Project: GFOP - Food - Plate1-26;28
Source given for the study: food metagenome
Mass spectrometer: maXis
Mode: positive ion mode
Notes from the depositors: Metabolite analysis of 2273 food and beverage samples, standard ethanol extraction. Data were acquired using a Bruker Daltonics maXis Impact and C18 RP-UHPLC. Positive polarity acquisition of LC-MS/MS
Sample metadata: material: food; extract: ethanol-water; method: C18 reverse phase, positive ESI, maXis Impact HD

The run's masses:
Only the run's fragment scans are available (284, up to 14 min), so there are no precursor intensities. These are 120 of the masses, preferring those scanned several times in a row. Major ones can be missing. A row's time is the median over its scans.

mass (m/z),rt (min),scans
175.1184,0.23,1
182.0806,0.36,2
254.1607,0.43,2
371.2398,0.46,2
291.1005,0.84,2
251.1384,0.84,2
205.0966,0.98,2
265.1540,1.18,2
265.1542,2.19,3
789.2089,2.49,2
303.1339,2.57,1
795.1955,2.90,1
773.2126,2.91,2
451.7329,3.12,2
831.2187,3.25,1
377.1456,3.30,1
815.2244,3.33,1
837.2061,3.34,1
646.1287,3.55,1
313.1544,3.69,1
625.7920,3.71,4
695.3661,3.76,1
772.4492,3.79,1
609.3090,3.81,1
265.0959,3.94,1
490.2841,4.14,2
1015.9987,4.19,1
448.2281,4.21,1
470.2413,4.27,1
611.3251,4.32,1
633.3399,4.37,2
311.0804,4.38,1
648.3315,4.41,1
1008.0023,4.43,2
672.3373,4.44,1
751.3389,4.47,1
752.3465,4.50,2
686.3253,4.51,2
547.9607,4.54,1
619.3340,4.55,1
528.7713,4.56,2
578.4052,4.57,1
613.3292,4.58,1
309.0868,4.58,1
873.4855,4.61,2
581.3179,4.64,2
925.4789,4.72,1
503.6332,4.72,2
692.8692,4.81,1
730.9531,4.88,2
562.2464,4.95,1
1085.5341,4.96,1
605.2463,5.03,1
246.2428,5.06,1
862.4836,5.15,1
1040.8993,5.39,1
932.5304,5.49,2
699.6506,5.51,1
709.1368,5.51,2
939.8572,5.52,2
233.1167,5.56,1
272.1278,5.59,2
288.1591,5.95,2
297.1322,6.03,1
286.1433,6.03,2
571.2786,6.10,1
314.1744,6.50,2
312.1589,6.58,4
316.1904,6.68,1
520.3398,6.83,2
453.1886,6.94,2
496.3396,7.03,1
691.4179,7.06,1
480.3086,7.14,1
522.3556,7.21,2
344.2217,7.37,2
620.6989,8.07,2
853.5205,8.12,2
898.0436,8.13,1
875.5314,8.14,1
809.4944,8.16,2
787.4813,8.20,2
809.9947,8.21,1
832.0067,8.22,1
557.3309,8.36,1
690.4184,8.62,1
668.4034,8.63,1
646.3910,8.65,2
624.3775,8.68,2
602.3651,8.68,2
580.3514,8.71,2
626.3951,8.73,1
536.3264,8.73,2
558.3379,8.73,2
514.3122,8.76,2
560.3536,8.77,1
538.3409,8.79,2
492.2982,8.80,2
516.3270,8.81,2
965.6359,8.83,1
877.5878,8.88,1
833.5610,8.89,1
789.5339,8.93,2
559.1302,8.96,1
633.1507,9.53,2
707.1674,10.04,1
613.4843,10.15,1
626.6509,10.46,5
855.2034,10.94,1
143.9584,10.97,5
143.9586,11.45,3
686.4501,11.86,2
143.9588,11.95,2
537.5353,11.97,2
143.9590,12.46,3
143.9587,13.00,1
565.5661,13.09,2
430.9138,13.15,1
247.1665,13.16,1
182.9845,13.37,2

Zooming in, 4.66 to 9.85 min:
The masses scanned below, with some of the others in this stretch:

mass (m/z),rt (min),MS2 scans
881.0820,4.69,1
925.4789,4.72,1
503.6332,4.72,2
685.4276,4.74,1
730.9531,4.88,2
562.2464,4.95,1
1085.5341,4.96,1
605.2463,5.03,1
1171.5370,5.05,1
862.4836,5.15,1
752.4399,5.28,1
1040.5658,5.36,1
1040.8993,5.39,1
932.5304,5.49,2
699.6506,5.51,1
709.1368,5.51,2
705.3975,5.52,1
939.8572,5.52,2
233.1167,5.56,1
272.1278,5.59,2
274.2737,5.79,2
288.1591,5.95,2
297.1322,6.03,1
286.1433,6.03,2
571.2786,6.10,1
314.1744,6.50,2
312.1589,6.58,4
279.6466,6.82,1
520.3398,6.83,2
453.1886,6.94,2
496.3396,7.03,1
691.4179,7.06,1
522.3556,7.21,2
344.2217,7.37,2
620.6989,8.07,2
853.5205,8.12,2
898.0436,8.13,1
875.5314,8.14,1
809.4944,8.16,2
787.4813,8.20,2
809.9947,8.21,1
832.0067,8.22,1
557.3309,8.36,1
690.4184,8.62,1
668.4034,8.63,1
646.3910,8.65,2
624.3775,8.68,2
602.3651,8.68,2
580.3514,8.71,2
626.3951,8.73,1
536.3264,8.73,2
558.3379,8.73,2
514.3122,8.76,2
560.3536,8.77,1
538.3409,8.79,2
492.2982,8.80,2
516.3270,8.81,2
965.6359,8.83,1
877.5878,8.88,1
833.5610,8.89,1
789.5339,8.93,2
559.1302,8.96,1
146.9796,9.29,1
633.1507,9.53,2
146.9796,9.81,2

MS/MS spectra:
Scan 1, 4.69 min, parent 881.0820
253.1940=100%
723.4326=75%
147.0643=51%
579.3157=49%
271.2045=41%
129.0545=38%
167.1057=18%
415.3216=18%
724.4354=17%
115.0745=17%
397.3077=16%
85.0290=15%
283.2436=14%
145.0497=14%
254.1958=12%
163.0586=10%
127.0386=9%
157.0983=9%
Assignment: Low-mass fragments fit 85.0290 C4H5O2+.

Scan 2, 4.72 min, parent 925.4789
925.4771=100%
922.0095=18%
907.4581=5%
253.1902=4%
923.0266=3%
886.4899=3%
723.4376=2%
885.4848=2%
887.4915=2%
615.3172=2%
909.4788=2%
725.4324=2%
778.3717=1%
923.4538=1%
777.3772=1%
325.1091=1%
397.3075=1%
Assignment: Ion formula probably C45H74NaO18+. This scan alone may not settle the call.

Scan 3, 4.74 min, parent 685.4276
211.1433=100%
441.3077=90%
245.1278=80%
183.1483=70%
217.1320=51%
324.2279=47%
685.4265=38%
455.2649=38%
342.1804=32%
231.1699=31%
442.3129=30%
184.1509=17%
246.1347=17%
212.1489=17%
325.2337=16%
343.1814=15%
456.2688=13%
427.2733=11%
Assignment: C36H57N6O7+; most likely C36H56N6O7 as [M+H]+. No structure assigned. Confidence 0.94. Class: Polypeptides.
Peaks:
- 183.1483 = C10H19N2O+
- 211.1433 = C11H19N2O2+
- 231.1699 = C11H23N2O3+
- 245.1278 = C14H17N2O2+
- 324.2279 = C17H30N3O3+
- 342.1804 = C19H24N3O3+
- 427.2733 = C26H37NO4+•
- 455.2649 = C25H35N4O4+
- 685.4265 = C36H57N6O7+ precursor

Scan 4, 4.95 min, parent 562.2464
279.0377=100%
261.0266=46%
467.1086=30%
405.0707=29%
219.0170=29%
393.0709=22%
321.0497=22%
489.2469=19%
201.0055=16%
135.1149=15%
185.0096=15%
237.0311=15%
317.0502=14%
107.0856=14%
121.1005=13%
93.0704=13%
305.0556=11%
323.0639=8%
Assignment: Low-mass fragments fit 121.1005 C9H13+, 107.0856 C8H11+, 93.0704 C7H9+.

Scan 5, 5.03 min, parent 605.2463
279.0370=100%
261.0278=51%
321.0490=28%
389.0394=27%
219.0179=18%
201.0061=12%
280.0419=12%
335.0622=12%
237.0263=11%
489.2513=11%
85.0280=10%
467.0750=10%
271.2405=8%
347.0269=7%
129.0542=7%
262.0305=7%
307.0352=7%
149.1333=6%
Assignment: Low-mass fragments fit 149.1333 C11H17+, 85.0280 C4H5O2+.

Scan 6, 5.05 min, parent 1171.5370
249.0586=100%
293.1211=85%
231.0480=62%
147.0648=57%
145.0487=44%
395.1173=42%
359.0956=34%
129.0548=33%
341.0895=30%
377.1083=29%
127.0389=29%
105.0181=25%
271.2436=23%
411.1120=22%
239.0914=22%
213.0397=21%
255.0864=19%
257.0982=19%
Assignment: The ion is C53H87O28+. Confidence 0.91. Class: Prenol lipids.
Peaks:
- 105.0181 = C3H5O4+
- 127.0389 = C6H7O3+
- 129.0548 = C6H9O3+
- 145.0487 = C6H9O4+
- 147.0648 = C6H11O4+
- 213.0397 = C9H9O6+
- 239.0914 = C12H15O5+
- 249.0586 = C9H13O8+
- 255.0864 = C12H15O6+
- 293.1211 = C12H21O8+
- 359.0956 = C15H19O10+
- 377.1083 = C15H21O11+
- 395.1173 = C15H23O12+
- 411.1120 = C15H23O13+

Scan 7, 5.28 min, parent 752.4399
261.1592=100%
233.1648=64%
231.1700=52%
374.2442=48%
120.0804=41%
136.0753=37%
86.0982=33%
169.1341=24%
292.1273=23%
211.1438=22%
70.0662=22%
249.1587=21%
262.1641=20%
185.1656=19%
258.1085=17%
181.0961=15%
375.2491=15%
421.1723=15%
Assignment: Low-mass fragments fit 169.1341 C9H17N2O+, 120.0804 C8H10N+. Possible markers: 120.0804 (phenylalanine immonium).

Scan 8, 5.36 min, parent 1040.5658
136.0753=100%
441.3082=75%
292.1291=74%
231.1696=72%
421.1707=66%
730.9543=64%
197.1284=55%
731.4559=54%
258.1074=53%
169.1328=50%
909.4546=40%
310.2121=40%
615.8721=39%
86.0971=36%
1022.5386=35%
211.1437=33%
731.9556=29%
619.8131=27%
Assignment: Low-mass fragments fit 86.0971 C5H12N+. Possible markers: 86.0971 (leucine or isoleucine immonium).

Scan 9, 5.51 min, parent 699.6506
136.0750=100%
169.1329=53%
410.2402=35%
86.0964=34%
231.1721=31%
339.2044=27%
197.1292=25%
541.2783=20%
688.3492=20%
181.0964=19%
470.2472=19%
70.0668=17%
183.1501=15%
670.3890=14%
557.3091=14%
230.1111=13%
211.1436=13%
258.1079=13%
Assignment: Low-mass fragments fit 86.0964 C5H12N+. Possible markers: 86.0964 (leucine or isoleucine immonium).

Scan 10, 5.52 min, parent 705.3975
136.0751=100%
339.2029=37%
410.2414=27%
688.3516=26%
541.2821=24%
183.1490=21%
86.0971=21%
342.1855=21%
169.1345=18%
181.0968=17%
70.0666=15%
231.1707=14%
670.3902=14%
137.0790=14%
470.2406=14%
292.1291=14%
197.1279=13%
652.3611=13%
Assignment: Ion formula probably C38H53N6O7+. Confidence 0.67.
Peaks:
- 86.0971 = C5H12N+
- 136.0751 = C8H10NO+
- 181.0968 = C9H13N2O2+
- 183.1490 = C10H19N2O+
- 197.1279 = C10H17N2O2+
- 231.1707 = C11H23N2O3+
- 292.1291 = C14H18N3O4+
- 339.2029 = C16H27N4O4+
- 342.1855 = C24H24NO+

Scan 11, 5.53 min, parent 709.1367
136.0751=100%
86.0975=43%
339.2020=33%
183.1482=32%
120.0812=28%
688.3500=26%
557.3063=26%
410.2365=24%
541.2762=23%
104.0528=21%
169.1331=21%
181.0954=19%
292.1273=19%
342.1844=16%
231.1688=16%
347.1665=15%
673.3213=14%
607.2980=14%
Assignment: Low-mass fragments fit 120.0812 C8H10N+. Possible markers: 120.0812 (phenylalanine immonium).

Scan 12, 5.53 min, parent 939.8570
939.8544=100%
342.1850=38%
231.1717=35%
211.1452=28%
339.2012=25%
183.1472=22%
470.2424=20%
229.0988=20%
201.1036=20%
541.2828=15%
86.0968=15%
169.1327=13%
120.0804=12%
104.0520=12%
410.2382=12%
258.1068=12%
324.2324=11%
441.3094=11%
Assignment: Low-mass fragments fit 120.0804 C8H10N+, 86.0968 C5H12N+. Possible markers: 120.0804 (phenylalanine immonium), 86.0968 (leucine or isoleucine immonium).

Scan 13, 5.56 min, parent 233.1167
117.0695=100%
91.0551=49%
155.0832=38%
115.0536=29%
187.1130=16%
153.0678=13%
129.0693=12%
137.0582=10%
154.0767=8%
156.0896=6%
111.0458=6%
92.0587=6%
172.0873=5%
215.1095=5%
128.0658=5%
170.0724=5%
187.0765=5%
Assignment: The ion is C14H17O3+. This scan alone may not settle the call. Confidence 0.93.
Peaks:
- 115.0536 = C9H7+ loss of C5H10O3
- 117.0695 = C9H9+ loss of C5H8O3
- 129.0693 = C10H9+ loss of C4H8O3

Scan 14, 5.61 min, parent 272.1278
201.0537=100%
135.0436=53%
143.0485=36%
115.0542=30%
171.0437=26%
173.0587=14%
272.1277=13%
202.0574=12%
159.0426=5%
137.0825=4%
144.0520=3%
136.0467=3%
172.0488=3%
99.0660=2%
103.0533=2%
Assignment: Piperyline, C16H17NO3, [M+H]+, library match (level 2). SMILES O=C(C=CC=Cc1ccc2c(c1)OCO2)N1CCCC1. Class: Benzodioxoles.
Peaks:
- 103.0533 = C8H7+ loss of C8H11NO3
- 115.0542 = C9H7+ loss of C7H11NO3
- 135.0436 = C8H7O2+ loss of C8H11NO
- 143.0485 = C10H7O+ loss of C6H11NO2
- 171.0437 = C11H7O2+ loss of C5H11NO
- 173.0587 = C11H9O2+ loss of C5H9NO
- 201.0537 = C12H9O3+ loss of C4H9N
- 272.1277 = C16H18NO3+ precursor

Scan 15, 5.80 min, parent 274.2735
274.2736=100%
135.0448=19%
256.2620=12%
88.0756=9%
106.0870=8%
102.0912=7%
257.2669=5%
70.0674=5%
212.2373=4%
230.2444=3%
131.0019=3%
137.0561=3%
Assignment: The ion is C16H36NO2+. Confidence 1.00. Class: Fatty Acyls.
Peaks:
- 212.2373 = C14H30N+ loss of C2H6O2
- 256.2620 = C16H34NO+ loss of H2O
- 274.2736 = C16H36NO2+ precursor

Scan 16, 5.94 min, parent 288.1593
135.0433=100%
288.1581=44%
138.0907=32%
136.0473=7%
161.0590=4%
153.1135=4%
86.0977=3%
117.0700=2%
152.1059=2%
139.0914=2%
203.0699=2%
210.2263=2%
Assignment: [M+H]+ of Piperanine (C17H21NO3); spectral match. O=C(C=CCCc1ccc2c(c1)OCO2)N1CCCCC1. Belongs to Benzodioxoles.
Peaks:
- 117.0700 = C9H9+ loss of C8H13NO3
- 135.0433 = C8H7O2+ methylenedioxybenzyl or methoxybenzoyl
- 138.0907 = C8H12NO+ loss of C9H10O2
- 152.1059 = C9H14NO+ loss of C8H8O2
- 161.0590 = C10H9O2+ loss of C7H13NO
- 288.1581 = C17H22NO3+ precursor

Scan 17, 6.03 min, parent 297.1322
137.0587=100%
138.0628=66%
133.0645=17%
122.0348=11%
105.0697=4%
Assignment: C15H21O6+; most likely C15H20O6 as [M+H]+. No structure assigned. This scan alone may not settle the call. Confidence 0.81.
Peaks:
- 133.0645 = C9H9O+ loss of C6H12O5
- 137.0587 = C8H9O2+ loss of C7H12O4

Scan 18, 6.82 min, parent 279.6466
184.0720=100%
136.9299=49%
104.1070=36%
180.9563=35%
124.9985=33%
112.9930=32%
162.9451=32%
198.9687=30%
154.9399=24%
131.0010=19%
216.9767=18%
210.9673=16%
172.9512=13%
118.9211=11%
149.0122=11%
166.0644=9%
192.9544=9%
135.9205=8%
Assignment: Not annotated.

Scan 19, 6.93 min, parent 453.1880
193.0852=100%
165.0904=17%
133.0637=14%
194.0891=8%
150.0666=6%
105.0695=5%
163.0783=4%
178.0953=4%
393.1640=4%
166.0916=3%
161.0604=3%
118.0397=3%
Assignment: Neutral formula C24H30O7 ([M+Na]+); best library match 2-(4-Allyl-2,6-dimethoxyphenoxy)-1-(3,4-dimethoxyphenyl)propyl acetate, SMILES C=CCc1cc(OC)c(OC(C)C(OC(C)=O)c2ccc(OC)c(OC)c2)c(OC)c1. (Benzene and substituted derivatives).
Peaks:
- 105.0695 = C8H9+
- 133.0637 = C9H9O+
- 161.0604 = C10H9O2+
- 165.0904 = C10H13O2+
- 193.0852 = C11H13O3+

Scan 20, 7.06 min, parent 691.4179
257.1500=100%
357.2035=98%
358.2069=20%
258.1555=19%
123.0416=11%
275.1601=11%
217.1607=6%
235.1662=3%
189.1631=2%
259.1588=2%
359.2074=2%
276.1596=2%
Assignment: Ion formula probably C40H60NaO8+. Confidence 0.82. Class: Prenol lipids.
Peaks:
- 123.0416 = C5H8NaO2+
- 257.1500 = C15H22NaO2+
- 275.1601 = C15H24NaO3+

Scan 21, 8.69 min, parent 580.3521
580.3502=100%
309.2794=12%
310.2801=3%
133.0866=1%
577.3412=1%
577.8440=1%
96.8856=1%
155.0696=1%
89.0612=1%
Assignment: Candidate ion formulas, none certain: C28H56NO7P2+ 0.26. Low-mass fragments fit 133.0866 C6H13O3+.

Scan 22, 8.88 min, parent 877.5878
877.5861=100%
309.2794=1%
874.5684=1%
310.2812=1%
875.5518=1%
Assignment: Ion formula probably C44H86NaO15+. Another ion of the same compound would help confirm this.

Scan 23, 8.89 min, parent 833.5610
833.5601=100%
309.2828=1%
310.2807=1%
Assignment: Ion formula probably C42H82NaO14+. Another ion of the same compound would help confirm this.

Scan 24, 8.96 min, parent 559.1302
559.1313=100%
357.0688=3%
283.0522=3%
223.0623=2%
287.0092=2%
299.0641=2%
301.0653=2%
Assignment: Reads as siloxane background ion. This scan alone may not settle the call. Confidence 0.93.

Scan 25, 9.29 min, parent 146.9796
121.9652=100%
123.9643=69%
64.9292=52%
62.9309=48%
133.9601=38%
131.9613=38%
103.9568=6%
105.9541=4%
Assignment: Reads as inorganic or metal-containing ion. Confidence 0.80.

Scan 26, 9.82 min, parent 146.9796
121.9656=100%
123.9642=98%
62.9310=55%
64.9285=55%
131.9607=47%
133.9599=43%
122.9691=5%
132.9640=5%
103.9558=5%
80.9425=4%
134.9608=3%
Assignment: Reads as inorganic or metal-containing ion. Confidence 0.80.

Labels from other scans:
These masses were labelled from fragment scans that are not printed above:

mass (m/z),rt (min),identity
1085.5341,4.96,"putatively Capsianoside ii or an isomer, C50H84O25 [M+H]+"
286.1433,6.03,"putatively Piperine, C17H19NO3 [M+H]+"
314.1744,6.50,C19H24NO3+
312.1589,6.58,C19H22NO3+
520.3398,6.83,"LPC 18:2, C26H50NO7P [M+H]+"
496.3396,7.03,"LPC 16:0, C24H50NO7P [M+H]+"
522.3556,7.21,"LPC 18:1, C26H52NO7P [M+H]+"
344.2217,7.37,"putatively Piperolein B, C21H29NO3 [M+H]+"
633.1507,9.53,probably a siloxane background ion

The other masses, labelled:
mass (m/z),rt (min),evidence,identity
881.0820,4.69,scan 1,unassigned
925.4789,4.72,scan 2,tentatively C45H74NaO18+
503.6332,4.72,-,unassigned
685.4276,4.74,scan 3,probably C36H56N6O7 [M+H]+
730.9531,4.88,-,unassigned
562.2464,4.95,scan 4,unassigned
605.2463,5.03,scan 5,unassigned
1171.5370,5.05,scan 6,C53H87O28+
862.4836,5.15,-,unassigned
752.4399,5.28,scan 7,unassigned
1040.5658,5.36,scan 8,unassigned
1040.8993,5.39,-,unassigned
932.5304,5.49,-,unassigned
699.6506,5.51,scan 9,unassigned
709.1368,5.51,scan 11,unassigned
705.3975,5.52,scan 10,tentatively C38H53N6O7+
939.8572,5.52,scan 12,unassigned
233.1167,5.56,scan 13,probably C14H17O3+
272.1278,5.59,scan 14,"putatively Piperyline, C16H17NO3 [M+H]+"
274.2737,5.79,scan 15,C16H36NO2+
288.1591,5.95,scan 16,"putatively Piperanine, C17H21NO3 [M+H]+"
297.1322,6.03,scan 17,probably C15H20O6 [M+H]+
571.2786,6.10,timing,probably [2M+H]+ of the molecule that gives 286.1433 (putatively Piperine)
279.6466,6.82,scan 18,unassigned
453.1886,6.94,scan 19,"putatively 2-(4-Allyl-2,6-dimethoxyphenoxy)-1-(3,4-dimethoxyphenyl)propyl acetate, C24H30O7 [M+Na]+"
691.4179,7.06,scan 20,tentatively C40H60NaO8+
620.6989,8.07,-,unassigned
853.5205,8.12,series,"probably an ethoxylated polymer, one of a series 44.026 Da apart in neutral mass"
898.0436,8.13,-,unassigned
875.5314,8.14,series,"probably an ethoxylated polymer, one of a series 44.026 Da apart in neutral mass"
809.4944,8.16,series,"probably an ethoxylated polymer, one of a series 44.026 Da apart in neutral mass"
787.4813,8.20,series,"probably an ethoxylated polymer, one of a series 44.026 Da apart in neutral mass"
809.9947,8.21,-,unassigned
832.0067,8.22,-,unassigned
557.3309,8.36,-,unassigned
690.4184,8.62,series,"probably an ethoxylated polymer, one of a series 44.026 Da apart in neutral mass"
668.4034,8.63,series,"probably an ethoxylated polymer, one of a series 44.026 Da apart in neutral mass"
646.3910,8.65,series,"probably an ethoxylated polymer, one of a series 44.026 Da apart in neutral mass"
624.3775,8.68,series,"probably an ethoxylated polymer, one of a series 44.026 Da apart in neutral mass"
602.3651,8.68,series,"probably an ethoxylated polymer, one of a series 44.026 Da apart in neutral mass"
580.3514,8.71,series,"probably an ethoxylated polymer, one of a series 44.026 Da apart in neutral mass"
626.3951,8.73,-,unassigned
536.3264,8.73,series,"probably an ethoxylated polymer, one of a series 44.026 Da apart in neutral mass"
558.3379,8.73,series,"probably an ethoxylated polymer, one of a series 44.026 Da apart in neutral mass"
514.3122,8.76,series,"probably an ethoxylated polymer, one of a series 44.026 Da apart in neutral mass"
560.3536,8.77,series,"probably an ethoxylated polymer, one of a series 44.026 Da apart in neutral mass"
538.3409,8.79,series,"probably an ethoxylated polymer, one of a series 44.026 Da apart in neutral mass"
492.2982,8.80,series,"probably an ethoxylated polymer, one of a series 44.026 Da apart in neutral mass"
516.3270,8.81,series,"probably an ethoxylated polymer, one of a series 44.026 Da apart in neutral mass"
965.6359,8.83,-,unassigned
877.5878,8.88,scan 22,tentatively C44H86NaO15+
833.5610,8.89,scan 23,tentatively C42H82NaO14+
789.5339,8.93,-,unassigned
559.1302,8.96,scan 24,probably a siloxane background ion
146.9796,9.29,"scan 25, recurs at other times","probably an inorganic or metal-containing ion (perhaps background, or a peak's tail)"
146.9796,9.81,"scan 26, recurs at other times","probably an inorganic or metal-containing ion (perhaps background, or a peak's tail)"

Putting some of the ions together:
- At 6.03 min, 2 masses probably come from one molecule, putatively Piperine (C17H19NO3): 286.1433 [M+H]+ and 571.2786 [2M+H]+.